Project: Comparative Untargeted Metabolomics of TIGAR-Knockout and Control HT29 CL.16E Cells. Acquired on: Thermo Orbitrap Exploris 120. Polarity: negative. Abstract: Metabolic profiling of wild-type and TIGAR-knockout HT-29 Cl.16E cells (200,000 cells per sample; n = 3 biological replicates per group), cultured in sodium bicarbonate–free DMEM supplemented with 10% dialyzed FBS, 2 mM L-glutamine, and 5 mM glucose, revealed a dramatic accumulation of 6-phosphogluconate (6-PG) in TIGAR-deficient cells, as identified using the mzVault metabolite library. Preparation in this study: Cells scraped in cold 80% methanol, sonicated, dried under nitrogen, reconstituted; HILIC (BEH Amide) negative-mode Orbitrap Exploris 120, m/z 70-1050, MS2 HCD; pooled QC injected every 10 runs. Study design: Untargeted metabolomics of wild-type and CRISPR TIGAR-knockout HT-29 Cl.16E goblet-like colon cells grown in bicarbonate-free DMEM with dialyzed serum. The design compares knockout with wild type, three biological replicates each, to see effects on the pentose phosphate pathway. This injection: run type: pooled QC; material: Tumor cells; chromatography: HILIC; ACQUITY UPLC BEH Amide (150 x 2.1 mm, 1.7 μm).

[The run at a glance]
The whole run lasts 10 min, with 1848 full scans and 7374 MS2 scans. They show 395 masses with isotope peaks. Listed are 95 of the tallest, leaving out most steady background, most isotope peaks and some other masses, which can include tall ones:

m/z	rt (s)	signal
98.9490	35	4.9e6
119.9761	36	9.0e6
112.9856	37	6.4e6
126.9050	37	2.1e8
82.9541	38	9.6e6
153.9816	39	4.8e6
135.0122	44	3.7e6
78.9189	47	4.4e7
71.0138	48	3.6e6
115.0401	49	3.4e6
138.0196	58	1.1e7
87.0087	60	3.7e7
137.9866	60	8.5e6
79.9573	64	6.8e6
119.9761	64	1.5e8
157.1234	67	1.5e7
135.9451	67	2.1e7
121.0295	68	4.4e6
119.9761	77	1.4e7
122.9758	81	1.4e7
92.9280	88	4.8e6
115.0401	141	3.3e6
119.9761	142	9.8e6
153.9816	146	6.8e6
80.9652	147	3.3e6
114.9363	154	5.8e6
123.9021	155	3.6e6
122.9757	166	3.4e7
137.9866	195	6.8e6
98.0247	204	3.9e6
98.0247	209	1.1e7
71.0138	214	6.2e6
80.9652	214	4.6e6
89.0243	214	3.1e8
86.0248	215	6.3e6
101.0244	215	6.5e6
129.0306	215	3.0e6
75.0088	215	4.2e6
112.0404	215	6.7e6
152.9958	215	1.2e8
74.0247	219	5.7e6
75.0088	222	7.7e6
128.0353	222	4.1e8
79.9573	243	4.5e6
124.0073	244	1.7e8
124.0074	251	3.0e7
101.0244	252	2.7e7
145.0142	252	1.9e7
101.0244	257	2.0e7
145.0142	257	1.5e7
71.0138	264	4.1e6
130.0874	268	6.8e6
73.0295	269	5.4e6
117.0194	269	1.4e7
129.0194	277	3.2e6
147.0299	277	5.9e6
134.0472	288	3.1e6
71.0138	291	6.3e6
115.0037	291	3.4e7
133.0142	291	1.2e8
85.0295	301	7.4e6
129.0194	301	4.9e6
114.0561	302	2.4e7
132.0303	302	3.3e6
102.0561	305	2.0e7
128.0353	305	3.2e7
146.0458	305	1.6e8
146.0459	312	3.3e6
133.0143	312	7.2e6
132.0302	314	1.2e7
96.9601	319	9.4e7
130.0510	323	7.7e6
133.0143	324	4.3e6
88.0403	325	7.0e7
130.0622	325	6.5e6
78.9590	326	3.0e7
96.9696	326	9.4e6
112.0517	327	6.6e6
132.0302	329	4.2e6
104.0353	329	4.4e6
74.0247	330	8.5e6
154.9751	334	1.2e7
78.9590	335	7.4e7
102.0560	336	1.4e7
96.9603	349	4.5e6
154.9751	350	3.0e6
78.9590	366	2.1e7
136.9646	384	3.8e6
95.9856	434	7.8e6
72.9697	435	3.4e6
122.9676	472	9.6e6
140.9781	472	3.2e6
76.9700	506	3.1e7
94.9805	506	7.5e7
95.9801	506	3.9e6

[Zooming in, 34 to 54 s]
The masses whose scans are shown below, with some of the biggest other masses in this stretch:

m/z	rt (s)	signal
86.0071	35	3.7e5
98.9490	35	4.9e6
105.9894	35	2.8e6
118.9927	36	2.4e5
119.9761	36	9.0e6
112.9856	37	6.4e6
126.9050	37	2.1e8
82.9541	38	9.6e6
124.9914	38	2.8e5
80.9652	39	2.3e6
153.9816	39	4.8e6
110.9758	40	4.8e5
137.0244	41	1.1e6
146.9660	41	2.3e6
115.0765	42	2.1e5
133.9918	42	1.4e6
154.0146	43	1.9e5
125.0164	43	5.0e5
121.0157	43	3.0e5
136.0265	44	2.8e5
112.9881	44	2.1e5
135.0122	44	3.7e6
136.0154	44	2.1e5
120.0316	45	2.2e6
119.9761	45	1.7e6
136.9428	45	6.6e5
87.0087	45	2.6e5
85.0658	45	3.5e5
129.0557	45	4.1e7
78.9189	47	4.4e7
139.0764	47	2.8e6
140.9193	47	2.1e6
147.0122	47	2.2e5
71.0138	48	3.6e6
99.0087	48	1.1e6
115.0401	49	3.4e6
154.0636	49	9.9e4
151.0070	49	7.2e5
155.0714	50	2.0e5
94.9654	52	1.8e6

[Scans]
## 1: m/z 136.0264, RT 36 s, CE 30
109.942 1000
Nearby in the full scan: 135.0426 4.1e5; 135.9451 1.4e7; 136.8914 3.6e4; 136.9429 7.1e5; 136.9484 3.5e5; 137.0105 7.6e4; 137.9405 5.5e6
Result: Best ion formula, uncertain: C4H2N5O-. A better scan would help confirm this. The spectrum may be mixed.

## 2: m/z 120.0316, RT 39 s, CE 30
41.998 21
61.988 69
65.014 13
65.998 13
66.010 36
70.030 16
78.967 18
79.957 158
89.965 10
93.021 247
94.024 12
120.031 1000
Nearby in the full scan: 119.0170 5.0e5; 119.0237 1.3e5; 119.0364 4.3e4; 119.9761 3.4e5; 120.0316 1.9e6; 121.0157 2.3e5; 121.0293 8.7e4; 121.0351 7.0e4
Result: Best ion formula, uncertain: C4H2N5-. (p = 0.62).
Peak assignments:
  65.014 = C3HN2- (loss of CHN3)
  120.031 = precursor

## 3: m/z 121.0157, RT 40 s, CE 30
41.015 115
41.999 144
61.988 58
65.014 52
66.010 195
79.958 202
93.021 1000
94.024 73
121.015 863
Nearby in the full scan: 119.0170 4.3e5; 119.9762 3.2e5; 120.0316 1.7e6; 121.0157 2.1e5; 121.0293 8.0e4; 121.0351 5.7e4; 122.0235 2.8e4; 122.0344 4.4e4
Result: Ion C4HN4O-, likely [M-H]- of C4H2N4O; structure open. (p = 0.74).
Peak assignments:
  65.014 = C3HN2- (loss of CN2O)
  121.015 = precursor
Candidates for C4H2N4O [M-H]-, with the chance of each:
  1H-imidazo[4,5-d]imidazol-5-one, O=C1N=c2nc[nH]c2=N1 (0.11)
  imidazo[1,2-b][1,2,4]triazol-6-one, O=C1C=Nc2ncnn21 (0.07)
  O=C1N=CN=C2NN=C12 (in silico) (0.06)
  something else (0.76)

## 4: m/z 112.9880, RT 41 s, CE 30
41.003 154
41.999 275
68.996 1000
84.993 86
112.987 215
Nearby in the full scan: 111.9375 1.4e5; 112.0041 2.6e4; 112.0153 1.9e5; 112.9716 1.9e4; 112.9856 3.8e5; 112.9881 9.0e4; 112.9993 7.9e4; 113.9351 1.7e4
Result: Best ion formula, uncertain: C4HO4-. A better scan would help confirm this.

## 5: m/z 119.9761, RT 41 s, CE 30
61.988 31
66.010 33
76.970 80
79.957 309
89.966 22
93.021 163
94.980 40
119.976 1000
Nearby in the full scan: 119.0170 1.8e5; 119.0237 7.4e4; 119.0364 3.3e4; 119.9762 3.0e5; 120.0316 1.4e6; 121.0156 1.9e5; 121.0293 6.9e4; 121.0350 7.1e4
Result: The ion is C2H2NO3S-. (p = 0.99).
Peak assignments:
  76.970 = CHO2S- (loss of HNCO)
  89.966 = CNO2S- (loss of CH2O)
  119.976 = precursor

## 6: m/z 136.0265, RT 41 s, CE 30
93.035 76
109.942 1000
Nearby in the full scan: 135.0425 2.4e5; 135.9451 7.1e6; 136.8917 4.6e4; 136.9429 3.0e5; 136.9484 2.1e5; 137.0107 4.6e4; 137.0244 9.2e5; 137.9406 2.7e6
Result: Ion C4H2N5O-, likely [M-H]- of C4H3N5O; structure open. The spectrum may be mixed.

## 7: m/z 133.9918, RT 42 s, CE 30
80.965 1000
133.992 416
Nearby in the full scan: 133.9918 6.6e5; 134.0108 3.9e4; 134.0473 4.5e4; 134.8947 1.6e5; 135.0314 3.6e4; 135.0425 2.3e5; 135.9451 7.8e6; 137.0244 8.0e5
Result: Ion C3H4NO3S-, likely [M-H]- of C3H5NO3S; structure open. (p = 0.92).
Peak assignments:
  80.965 = HO3S- (loss of C3H3N)
  133.992 = precursor
Candidates for C3H5NO3S [M-H]-, with the chance of each:
  2-cyanoethanesulfonic acid, N#CCCS(=O)(=O)O (0.20)
  something else (0.80)

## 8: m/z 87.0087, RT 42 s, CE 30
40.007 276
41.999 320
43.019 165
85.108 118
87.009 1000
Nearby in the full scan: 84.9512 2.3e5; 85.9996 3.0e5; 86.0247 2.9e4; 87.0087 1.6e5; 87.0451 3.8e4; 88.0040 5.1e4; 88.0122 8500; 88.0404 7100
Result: Best ion formula, uncertain: C3H3O3-.

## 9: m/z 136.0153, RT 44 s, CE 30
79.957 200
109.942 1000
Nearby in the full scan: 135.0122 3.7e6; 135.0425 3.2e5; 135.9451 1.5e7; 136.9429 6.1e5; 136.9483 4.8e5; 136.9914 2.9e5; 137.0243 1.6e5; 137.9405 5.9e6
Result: Likely inorganic or metal-containing ion. (p = 0.65) The spectrum may be mixed.

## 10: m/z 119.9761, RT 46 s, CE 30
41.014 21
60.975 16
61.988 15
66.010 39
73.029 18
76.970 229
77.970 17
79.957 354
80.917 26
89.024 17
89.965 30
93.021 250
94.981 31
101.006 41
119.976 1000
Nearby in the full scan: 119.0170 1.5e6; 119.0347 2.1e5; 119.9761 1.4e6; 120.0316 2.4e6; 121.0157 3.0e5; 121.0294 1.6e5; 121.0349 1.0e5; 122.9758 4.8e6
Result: Ion C2H2NO3S-, likely [M-H]- of C2H3NO3S; structure open. (p = 0.93).
Peak assignments:
  60.975 = CHOS- (loss of CHNO2)
  76.970 = CHO2S- (loss of HNCO)
  89.965 = CNO2S- (loss of CH2O)
  119.976 = precursor
Candidates for C2H3NO3S [M-H]-, with the chance of each:
  cyanomethanesulfonic acid, N#CCS(=O)(=O)O (0.42)
  N-(oxomethylidene)methanesulfonamide, CS(=O)(=O)N=C=O (0.07)
  methyl azanylidynemethanesulfonate, COS(=O)(=O)C#N (0.07)
  1H-azirine-2-sulfonic acid, O=S(=O)(O)C1=CN1 (0.04)
  something else (0.40)

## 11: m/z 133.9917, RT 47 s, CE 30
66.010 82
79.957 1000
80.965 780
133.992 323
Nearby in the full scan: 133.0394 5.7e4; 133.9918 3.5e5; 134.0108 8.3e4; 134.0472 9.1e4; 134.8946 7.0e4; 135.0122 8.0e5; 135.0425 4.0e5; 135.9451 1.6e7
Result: Ion C3H4NO3S-, likely [M-H]- of C3H5NO3S; structure open. (p = 0.98).
Peak assignments:
  80.965 = HO3S- (loss of C3H3N)
  133.992 = precursor

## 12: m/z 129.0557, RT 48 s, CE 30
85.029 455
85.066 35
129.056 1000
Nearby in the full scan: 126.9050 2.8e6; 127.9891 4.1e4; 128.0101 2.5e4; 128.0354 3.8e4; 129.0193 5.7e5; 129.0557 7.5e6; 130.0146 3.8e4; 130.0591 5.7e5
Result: The ion is C6H9O3-. (p = 1.00).
Peak assignments:
  85.029 = C4H5O2- (loss of C2H4O)
  85.066 = C5H9O- (loss of CO2)
  129.056 = precursor

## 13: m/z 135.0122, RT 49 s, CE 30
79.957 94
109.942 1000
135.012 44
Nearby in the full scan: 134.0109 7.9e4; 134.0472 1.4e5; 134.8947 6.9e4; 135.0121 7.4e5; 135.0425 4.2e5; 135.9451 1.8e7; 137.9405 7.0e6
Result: Best ion formula, uncertain: C4H7O3S-. Some main peaks are unassigned, so the spectrum may be mixed.

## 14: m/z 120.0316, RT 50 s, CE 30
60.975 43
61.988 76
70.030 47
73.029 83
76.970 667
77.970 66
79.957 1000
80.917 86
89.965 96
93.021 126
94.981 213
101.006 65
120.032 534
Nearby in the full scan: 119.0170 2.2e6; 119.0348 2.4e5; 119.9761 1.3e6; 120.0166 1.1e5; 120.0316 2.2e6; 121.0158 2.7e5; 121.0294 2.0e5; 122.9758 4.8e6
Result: Best ion formula, uncertain: C4H2N5-. The call may need more than this one scan.

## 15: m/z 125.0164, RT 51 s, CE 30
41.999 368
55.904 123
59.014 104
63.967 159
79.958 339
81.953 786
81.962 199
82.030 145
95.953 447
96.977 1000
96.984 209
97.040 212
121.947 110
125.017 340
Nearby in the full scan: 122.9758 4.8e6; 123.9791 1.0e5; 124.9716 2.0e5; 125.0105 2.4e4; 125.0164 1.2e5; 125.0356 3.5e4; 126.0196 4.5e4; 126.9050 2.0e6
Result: Likely inorganic or metal-containing ion. (p = 0.80) The spectrum may be mixed.

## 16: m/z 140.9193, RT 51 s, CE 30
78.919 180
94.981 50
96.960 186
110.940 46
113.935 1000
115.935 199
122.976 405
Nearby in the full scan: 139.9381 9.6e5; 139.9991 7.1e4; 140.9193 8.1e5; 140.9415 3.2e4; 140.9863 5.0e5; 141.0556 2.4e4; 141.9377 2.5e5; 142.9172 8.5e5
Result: Likely inorganic or metal-containing ion. (p = 0.80)

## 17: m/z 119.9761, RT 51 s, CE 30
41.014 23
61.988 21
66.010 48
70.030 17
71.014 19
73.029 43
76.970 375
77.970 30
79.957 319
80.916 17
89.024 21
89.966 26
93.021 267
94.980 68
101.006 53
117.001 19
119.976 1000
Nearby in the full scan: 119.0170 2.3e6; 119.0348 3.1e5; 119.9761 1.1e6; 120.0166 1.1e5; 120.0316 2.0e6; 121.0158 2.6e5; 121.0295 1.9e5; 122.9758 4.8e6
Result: Ion C2H2NO3S-, likely [M-H]- of C2H3NO3S; structure open. (p = 0.87) The spectrum may be mixed.
Peak assignments:
  76.970 = CHO2S- (loss of HNCO)
  89.966 = CNO2S- (loss of CH2O)
  119.976 = precursor
Candidates for C2H3NO3S [M-H]-, with the chance of each:
  1,1-dioxothiazetidin-3-one, O=C1CS(=O)(=O)N1 (0.18)
  N-(oxomethylidene)methanesulfonamide, CS(=O)(=O)N=C=O (0.18)
  something else (0.64)

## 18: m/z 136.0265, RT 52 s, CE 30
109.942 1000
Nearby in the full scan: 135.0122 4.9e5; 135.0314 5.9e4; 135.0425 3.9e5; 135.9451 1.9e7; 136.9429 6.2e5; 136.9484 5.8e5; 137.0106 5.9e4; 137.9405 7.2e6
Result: Ion C4H2N5O-, likely [M-H]- of C4H3N5O; structure open. The spectrum may be mixed.

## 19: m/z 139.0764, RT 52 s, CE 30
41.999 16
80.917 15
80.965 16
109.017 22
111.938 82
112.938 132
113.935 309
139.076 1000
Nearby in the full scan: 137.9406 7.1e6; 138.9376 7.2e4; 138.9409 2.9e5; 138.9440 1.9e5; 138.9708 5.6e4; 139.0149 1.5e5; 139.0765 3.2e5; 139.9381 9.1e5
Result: Best ion formula, uncertain: C8H11O2-. The spectrum may be mixed.

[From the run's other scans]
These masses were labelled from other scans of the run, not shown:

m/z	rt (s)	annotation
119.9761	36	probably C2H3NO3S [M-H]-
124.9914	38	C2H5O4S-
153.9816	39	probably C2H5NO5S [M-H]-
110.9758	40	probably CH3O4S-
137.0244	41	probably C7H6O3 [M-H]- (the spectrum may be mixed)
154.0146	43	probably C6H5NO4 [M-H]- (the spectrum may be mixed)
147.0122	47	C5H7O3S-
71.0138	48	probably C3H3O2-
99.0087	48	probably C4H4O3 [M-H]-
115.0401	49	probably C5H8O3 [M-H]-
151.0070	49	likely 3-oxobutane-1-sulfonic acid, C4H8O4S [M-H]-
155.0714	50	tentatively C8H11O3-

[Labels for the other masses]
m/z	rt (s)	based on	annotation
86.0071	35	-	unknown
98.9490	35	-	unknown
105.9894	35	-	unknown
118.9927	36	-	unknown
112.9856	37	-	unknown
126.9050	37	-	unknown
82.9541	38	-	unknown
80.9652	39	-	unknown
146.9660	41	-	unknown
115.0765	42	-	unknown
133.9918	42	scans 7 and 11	probably C3H5NO3S [M-H]-
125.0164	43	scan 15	probably an inorganic or metal-containing ion
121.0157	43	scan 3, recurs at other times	probably C4H2N4O [M-H]- (perhaps background, or a peak's tail)
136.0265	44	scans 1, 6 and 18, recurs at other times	probably C4H3N5O [M-H]- (the spectrum may be mixed) (perhaps background, or a peak's tail)
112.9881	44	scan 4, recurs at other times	tentatively C4HO4- (perhaps background, or a peak's tail)
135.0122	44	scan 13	tentatively C4H7O3S- (the spectrum may be mixed)
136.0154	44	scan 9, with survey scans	probably an isotope peak of 135.0122
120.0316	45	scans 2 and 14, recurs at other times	tentatively C4H2N5- (perhaps background, or a peak's tail)
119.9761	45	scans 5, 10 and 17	probably C2H3NO3S [M-H]-
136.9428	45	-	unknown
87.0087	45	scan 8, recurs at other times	tentatively C3H3O3- (perhaps background, or a peak's tail)
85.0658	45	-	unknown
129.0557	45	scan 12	C6H9O3-
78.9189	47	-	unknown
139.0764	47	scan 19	tentatively C8H11O2- (the spectrum may be mixed)
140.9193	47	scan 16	probably an inorganic or metal-containing ion
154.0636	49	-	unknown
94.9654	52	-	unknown